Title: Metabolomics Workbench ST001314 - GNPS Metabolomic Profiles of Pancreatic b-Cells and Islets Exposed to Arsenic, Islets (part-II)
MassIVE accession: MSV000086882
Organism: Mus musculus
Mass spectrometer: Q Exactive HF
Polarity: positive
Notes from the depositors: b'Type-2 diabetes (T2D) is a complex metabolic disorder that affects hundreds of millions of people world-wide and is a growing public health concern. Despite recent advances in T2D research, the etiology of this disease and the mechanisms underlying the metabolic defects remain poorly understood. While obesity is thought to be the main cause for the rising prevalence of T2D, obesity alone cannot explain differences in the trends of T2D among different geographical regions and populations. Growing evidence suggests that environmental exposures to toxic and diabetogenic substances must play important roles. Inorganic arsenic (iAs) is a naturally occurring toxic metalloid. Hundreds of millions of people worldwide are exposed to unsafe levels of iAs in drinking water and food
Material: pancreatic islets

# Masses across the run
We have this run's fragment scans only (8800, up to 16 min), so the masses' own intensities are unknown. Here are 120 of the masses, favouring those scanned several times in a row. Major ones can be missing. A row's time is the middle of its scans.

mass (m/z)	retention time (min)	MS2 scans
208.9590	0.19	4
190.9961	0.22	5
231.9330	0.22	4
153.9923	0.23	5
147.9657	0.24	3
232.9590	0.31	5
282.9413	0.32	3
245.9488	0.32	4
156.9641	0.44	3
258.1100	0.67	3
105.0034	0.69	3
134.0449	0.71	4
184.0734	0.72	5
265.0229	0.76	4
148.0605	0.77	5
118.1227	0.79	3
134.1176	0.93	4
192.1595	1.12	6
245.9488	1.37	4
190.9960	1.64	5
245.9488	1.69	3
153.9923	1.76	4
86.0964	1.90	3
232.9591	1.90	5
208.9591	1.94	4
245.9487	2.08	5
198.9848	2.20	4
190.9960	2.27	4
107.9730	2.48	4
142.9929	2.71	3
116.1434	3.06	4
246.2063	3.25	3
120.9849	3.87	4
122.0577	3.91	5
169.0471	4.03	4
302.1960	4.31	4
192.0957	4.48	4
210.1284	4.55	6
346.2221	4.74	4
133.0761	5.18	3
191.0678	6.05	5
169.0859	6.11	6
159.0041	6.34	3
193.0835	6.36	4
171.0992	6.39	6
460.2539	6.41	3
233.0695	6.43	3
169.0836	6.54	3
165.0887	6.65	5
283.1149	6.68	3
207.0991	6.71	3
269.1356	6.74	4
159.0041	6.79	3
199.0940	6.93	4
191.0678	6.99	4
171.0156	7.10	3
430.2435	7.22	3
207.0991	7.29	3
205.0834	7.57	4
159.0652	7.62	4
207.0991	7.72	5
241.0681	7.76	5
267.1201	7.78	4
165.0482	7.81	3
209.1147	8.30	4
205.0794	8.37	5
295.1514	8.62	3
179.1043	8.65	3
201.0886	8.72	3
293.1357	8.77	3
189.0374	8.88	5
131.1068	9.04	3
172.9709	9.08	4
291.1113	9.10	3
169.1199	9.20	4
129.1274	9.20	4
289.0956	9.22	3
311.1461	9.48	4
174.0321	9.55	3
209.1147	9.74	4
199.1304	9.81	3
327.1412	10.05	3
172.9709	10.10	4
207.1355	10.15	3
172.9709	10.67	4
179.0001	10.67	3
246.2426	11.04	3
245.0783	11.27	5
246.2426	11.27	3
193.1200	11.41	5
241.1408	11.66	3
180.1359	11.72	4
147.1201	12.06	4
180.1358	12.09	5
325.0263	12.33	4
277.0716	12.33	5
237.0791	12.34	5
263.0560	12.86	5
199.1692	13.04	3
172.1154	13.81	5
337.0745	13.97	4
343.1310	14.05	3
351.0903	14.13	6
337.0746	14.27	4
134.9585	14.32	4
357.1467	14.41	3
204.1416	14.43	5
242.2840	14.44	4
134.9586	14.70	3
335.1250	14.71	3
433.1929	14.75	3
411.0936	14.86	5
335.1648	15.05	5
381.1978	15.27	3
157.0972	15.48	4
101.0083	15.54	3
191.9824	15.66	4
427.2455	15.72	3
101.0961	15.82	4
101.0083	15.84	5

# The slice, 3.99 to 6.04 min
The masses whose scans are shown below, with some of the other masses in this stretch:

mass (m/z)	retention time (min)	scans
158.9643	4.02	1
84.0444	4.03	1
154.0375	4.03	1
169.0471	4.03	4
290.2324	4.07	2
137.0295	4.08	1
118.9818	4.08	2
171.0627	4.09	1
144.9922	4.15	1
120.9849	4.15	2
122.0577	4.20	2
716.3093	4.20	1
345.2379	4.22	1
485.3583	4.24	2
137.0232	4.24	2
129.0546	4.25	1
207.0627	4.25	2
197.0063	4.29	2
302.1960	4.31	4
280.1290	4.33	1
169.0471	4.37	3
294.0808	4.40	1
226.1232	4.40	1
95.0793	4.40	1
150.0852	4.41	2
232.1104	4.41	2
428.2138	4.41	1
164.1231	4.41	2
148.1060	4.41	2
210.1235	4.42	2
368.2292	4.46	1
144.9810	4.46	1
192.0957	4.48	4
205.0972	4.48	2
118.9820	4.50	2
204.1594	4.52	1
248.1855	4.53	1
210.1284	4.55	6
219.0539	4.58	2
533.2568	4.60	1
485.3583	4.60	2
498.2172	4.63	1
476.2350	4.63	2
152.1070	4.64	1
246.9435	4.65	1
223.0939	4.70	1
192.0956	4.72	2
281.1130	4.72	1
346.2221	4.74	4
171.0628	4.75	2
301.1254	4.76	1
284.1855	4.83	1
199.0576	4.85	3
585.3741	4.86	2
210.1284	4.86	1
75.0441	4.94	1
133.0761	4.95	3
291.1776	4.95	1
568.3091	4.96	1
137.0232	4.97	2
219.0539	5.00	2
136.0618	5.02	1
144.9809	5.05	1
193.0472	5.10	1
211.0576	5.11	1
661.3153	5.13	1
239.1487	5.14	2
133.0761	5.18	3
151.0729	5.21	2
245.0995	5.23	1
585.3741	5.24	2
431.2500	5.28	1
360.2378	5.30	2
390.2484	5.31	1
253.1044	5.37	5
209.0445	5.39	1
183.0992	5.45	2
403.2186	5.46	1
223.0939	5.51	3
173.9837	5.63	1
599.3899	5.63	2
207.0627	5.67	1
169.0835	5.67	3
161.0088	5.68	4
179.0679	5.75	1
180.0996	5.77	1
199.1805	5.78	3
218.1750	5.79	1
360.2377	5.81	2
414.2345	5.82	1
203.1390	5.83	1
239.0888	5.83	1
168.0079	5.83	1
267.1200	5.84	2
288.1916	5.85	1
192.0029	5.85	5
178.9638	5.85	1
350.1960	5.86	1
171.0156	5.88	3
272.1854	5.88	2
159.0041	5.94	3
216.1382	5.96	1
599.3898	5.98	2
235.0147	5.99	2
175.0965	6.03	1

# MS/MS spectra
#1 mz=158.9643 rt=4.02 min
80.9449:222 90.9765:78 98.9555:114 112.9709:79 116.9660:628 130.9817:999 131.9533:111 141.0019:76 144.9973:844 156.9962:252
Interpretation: Reads as salt cluster ion.

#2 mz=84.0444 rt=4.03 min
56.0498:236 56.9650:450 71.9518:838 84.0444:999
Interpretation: The ion is C4H6NO+. This ion alone may not settle the call.

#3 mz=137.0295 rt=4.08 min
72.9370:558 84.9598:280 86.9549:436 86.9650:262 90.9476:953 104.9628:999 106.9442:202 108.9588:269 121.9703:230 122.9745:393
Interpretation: Reads as inorganic or metal-containing ion.

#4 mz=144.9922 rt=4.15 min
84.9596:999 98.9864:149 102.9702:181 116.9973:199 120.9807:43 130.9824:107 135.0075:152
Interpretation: Reads as inorganic or metal-containing ion.

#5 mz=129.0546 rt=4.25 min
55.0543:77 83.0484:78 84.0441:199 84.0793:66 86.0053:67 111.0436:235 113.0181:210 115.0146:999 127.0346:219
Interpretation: Best ion formula, uncertain: C6H9O3+. May be an in-source fragment. Some main peaks are unassigned, so the spectrum may be mixed.

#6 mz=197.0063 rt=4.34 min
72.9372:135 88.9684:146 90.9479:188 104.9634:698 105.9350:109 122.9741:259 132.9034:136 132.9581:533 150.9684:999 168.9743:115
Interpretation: Reads as inorganic or metal-containing ion.

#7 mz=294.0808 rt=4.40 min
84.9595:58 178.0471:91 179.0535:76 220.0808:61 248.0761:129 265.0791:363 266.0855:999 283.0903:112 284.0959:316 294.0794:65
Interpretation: Neutral losses: CO to 266.0855, CH2O2 to 248.0761. Formula: undetermined. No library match.

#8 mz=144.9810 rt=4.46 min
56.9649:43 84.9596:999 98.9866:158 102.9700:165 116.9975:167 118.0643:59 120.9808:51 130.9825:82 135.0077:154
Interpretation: Reads as inorganic or metal-containing ion.

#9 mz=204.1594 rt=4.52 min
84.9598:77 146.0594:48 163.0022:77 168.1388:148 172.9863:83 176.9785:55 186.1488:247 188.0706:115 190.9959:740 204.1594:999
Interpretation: Best ion formula, uncertain: C10H22NO3+.

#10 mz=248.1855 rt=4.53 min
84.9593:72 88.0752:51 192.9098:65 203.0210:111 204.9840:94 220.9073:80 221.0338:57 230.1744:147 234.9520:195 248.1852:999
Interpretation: Neutral losses: H2O to 230.1744. Formula: undetermined. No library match.

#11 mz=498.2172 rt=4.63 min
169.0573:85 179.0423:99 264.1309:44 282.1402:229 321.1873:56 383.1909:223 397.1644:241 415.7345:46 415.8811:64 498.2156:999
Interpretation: C19H33N5NaO9+; most likely C19H33N5O9 as [M+Na]+. No structure assigned. Class: Polypeptides. This ion alone may not settle the call.
Annotated peaks:
- m/z 179.0423 C6H8N2NaO3+
- m/z 282.1402 C8H20N5O6+
- m/z 498.2156 precursor

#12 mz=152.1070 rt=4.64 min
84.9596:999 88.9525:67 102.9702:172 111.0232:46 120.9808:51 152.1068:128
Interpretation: Best ion formula, uncertain: C9H14NO+. Some main peaks are unassigned, so the spectrum may be mixed.

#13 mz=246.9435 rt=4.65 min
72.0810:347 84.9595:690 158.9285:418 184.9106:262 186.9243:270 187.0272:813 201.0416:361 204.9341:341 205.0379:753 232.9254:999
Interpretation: Reads as inorganic or metal-containing ion.

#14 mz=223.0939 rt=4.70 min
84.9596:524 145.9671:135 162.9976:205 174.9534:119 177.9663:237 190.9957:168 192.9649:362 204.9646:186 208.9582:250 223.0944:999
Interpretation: Best ion formula, uncertain: C10H16NaO4+. This ion alone may not settle the call. Some main peaks are unassigned, so the spectrum may be mixed.

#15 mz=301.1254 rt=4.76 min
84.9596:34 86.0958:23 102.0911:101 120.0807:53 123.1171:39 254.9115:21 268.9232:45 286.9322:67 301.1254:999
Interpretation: Formula: undetermined. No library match.

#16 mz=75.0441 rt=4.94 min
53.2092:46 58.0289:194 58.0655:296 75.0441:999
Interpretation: C3H7O2+; most likely C3H6O2 as [M+H]+. No structure assigned.

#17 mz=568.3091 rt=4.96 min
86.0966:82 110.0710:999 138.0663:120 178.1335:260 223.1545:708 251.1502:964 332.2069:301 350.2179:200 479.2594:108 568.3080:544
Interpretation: C25H42N7O8+; most likely C25H41N7O8 as [M+H]+. No structure assigned.
Annotated peaks:
- m/z 86.0966 C5H12N+
- m/z 110.0710 C5H8N3+
- m/z 138.0663 C6H8N3O+
- m/z 178.1335 C10H16N3+
- m/z 251.1502 C12H19N4O2+
- m/z 479.2594 C22H35N6O6+
- m/z 568.3080 precursor

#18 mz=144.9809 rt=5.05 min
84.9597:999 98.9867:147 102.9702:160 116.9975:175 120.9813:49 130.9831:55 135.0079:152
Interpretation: Reads as inorganic or metal-containing ion.

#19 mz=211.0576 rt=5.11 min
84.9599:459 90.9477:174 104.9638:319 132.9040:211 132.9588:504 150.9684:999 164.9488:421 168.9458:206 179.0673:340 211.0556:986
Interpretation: Reads as inorganic or metal-containing ion.

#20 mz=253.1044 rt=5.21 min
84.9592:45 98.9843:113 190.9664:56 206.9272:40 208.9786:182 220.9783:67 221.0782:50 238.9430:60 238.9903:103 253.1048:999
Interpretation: Reads as inorganic or metal-containing ion.

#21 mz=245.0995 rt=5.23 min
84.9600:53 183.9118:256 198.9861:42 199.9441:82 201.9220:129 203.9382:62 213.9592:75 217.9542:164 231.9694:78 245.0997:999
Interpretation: Reads as inorganic or metal-containing ion.

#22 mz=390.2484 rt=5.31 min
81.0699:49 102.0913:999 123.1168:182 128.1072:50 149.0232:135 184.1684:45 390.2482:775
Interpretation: C19H36NO7+; most likely C19H35NO7 as [M+H]+. No structure assigned.
Structure candidates for C19H35NO7 [M+H]+, most likely first:
- CC1(C)CC(OC(=O)CCC(=O)OCCOCCO)CC(C)(C)N1CCO (in silico), p=16%
- not listed, p=84%
Annotated peaks:
- m/z 81.0699 C6H9+
- m/z 102.0913 C5H12NO+
- m/z 123.1168 C9H15+
- m/z 128.1072 C7H14NO+
- m/z 149.0232 C8H5O3+
- m/z 390.2482 precursor

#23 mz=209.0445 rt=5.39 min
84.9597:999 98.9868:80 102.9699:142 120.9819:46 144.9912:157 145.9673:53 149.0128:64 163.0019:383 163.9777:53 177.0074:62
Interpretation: Reads as calcium adduct ion (CaC5H12N3O2Na+).

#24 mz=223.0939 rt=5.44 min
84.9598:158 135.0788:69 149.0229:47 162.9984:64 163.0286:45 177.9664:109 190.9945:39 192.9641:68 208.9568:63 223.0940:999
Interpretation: Best ion formula, uncertain: C10H16NaO4+. This ion alone may not settle the call.

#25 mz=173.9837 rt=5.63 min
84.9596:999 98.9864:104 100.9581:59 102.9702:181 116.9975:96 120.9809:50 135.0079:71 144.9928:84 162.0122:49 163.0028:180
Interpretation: Reads as inorganic or metal-containing ion.

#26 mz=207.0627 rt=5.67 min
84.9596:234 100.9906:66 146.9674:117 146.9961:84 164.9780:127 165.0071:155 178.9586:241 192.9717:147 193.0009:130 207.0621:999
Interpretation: Best ion formula, uncertain: C9H12NaO4+. This spectrum alone may not be enough to confirm it. Some main peaks are unassigned, so the spectrum may be mixed.

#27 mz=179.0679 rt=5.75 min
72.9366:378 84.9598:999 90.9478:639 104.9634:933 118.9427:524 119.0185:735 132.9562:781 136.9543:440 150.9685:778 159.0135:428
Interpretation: Formula: undetermined. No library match.

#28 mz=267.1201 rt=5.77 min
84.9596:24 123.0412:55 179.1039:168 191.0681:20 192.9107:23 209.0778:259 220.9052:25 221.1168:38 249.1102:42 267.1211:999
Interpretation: Best ion formula, uncertain: C12H20NaO5+. This scan alone may not settle the call.
Annotated peaks:
- m/z 123.0412 C5H8NaO2+
- m/z 179.1039 C9H16NaO2+
- m/z 191.0681 C9H12NaO3+
- m/z 209.0778 C9H14NaO4+
- m/z 249.1102 C12H18NaO4+
- m/z 267.1211 precursor

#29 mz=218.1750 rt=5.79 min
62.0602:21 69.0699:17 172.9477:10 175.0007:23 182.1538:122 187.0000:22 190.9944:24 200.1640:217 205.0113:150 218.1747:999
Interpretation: Tentatively 9-(2-hydroxyethylamino)nonanoic acid, O=C(O)CCCCCCCCNCCO or a related isomer (C11H23NO3, [M+H]+).
Structure candidates for C11H23NO3 [M+H]+, most likely first:
- 9-(2-hydroxyethylamino)nonanoic acid, O=C(O)CCCCCCCCNCCO, p=40%
- not listed, p=60%
Annotated peaks:
- m/z 62.0602 C2H8NO+
- m/z 69.0699 C5H9+
- m/z 182.1538 C11H20NO+
- m/z 200.1640 C11H22NO2+
- m/z 218.1747 precursor

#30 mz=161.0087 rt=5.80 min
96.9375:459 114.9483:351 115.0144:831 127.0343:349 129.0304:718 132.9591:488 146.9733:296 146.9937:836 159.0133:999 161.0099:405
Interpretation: Formula: undetermined. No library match.

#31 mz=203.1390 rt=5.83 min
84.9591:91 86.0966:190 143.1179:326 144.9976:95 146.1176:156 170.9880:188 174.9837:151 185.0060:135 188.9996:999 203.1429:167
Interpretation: The ion is C9H19N2O3+. This scan alone may not settle the call. Some main peaks are unassigned, so the spectrum may be mixed.

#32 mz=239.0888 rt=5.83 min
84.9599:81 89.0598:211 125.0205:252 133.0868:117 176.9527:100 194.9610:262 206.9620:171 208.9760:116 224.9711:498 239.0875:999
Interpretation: Best ion formula, uncertain: C10H16NaO5+. This spectrum alone may not be enough to confirm it.

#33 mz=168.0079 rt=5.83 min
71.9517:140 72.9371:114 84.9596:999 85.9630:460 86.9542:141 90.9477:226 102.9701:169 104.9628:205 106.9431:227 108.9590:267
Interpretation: Reads as inorganic or metal-containing ion.

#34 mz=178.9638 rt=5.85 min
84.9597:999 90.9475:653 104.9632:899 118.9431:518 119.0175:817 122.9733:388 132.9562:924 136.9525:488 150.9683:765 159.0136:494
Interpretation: Reads as inorganic or metal-containing ion.

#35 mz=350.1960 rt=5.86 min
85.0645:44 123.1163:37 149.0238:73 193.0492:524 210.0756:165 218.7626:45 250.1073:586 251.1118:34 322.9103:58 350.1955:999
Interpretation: C19H28NO5+; most likely C19H27NO5 as [M+H]+. No structure assigned.
Annotated peaks:
- m/z 85.0645 C5H9O+
- m/z 123.1163 C9H15+
- m/z 149.0238 C8H5O3+
- m/z 193.0492 C10H9O4+
- m/z 210.0756 C10H12NO4+
- m/z 250.1073 C13H16NO4+
- m/z 350.1955 precursor

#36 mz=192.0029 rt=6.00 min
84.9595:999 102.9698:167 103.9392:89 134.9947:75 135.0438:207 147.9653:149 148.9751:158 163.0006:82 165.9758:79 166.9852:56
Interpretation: Reads as inorganic or metal-containing ion.

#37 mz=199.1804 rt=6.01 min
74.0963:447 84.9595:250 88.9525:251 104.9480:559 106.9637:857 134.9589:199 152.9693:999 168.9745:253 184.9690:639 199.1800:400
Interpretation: Reads as inorganic or metal-containing ion.

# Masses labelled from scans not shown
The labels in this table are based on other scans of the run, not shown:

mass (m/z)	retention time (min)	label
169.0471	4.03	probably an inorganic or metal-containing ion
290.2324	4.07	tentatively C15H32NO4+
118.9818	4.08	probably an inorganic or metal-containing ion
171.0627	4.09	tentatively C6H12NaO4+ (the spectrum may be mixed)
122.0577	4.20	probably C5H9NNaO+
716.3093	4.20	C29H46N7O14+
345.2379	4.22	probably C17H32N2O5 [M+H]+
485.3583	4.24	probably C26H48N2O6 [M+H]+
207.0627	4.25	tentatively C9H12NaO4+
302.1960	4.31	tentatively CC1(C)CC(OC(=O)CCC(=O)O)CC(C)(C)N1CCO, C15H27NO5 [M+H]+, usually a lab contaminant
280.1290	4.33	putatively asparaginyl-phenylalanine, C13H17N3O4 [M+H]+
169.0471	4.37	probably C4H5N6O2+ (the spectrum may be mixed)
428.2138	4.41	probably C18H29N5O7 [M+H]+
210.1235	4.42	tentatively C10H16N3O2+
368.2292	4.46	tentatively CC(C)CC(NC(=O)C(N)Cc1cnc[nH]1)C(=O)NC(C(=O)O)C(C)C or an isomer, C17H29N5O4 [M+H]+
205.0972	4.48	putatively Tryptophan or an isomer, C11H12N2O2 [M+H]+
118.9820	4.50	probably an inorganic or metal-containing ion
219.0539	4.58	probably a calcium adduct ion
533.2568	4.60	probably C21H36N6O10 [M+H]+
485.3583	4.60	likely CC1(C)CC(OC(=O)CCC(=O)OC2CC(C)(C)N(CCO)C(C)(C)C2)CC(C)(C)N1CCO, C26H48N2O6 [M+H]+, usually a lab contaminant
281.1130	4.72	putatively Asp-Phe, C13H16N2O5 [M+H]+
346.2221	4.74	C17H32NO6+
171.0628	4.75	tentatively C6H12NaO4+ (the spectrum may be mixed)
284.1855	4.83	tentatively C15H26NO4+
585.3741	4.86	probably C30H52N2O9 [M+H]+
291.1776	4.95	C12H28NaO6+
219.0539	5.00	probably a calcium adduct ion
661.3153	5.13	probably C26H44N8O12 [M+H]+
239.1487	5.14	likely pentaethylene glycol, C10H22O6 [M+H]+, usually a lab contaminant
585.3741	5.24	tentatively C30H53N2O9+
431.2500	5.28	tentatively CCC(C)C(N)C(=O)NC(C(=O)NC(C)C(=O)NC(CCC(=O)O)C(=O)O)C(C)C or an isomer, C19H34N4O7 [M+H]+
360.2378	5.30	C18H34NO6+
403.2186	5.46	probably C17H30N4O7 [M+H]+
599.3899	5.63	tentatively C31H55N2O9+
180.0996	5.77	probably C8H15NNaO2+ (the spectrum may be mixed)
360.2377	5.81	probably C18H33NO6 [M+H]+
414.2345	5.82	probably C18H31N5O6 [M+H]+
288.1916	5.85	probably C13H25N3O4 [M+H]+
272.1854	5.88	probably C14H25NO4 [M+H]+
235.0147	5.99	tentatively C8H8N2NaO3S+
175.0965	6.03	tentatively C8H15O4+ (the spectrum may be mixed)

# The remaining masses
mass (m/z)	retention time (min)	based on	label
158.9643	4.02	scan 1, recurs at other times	probably a salt cluster ion (perhaps background, or a peak's tail)
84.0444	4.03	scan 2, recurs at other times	probably C4H6NO+ (perhaps background, or a peak's tail)
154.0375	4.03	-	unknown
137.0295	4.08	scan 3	probably an inorganic or metal-containing ion
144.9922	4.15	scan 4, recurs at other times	probably an inorganic or metal-containing ion (perhaps background, or a peak's tail)
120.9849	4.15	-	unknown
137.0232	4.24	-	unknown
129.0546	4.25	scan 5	tentatively C6H9O3+ (the spectrum may be mixed)
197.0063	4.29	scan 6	probably an inorganic or metal-containing ion
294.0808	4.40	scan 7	unknown
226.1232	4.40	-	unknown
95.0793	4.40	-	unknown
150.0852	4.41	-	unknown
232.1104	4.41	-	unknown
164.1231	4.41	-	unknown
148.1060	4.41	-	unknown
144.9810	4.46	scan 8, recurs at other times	probably an inorganic or metal-containing ion (perhaps background, or a peak's tail)
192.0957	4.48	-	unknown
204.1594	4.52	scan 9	tentatively C10H22NO3+
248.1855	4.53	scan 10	unknown
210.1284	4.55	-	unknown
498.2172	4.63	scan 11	probably C19H33N5O9 [M+Na]+
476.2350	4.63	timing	probably [M+H]+ of the molecule that gives 498.2172 (C19H33N5O9)
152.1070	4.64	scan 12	tentatively C9H14NO+ (the spectrum may be mixed)
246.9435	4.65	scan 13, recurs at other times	probably an inorganic or metal-containing ion (perhaps background, or a peak's tail)
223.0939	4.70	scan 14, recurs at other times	tentatively C10H16NaO4+ (the spectrum may be mixed) (perhaps background, or a peak's tail)
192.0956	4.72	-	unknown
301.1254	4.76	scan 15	unknown
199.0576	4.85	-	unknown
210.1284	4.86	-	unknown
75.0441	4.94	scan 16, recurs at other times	probably C3H6O2 [M+H]+ (perhaps background, or a peak's tail)
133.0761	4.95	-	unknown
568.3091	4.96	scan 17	probably C25H41N7O8 [M+H]+
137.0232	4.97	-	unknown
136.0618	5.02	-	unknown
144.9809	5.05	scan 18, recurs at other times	probably an inorganic or metal-containing ion (perhaps background, or a peak's tail)
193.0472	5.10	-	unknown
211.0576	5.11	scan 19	probably an inorganic or metal-containing ion
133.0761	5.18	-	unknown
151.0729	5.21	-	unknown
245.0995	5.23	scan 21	probably an inorganic or metal-containing ion
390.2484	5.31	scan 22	probably C19H35NO7 [M+H]+
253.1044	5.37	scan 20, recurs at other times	probably an inorganic or metal-containing ion (perhaps background, or a peak's tail)
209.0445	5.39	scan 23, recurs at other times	probably a calcium adduct ion (perhaps background, or a peak's tail)
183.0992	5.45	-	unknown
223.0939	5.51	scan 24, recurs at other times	tentatively C10H16NaO4+ (perhaps background, or a peak's tail)
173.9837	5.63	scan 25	probably an inorganic or metal-containing ion
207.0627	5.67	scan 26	tentatively C9H12NaO4+ (the spectrum may be mixed)
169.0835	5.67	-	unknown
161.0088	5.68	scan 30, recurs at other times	unknown (perhaps background, or a peak's tail)
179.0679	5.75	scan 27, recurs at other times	unknown (perhaps background, or a peak's tail)
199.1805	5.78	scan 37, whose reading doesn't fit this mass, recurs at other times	unknown (perhaps background, or a peak's tail)
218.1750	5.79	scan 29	tentatively 9-(2-hydroxyethylamino)nonanoic acid or an isomer, C11H23NO3 [M+H]+
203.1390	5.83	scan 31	probably C9H19N2O3+ (the spectrum may be mixed)
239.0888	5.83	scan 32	tentatively C10H16NaO5+
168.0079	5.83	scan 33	probably an inorganic or metal-containing ion
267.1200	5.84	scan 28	tentatively C12H20NaO5+
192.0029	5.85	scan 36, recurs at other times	probably an inorganic or metal-containing ion (perhaps background, or a peak's tail)
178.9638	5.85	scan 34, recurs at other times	probably an inorganic or metal-containing ion (perhaps background, or a peak's tail)
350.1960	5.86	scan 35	probably C19H27NO5 [M+H]+
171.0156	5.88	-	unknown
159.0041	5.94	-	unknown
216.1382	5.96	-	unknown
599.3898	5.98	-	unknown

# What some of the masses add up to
- At 4.63 min, 2 masses probably come from one molecule, C19H33N5O9: 498.2172 [M+Na]+ and 476.2350 [M+H]+.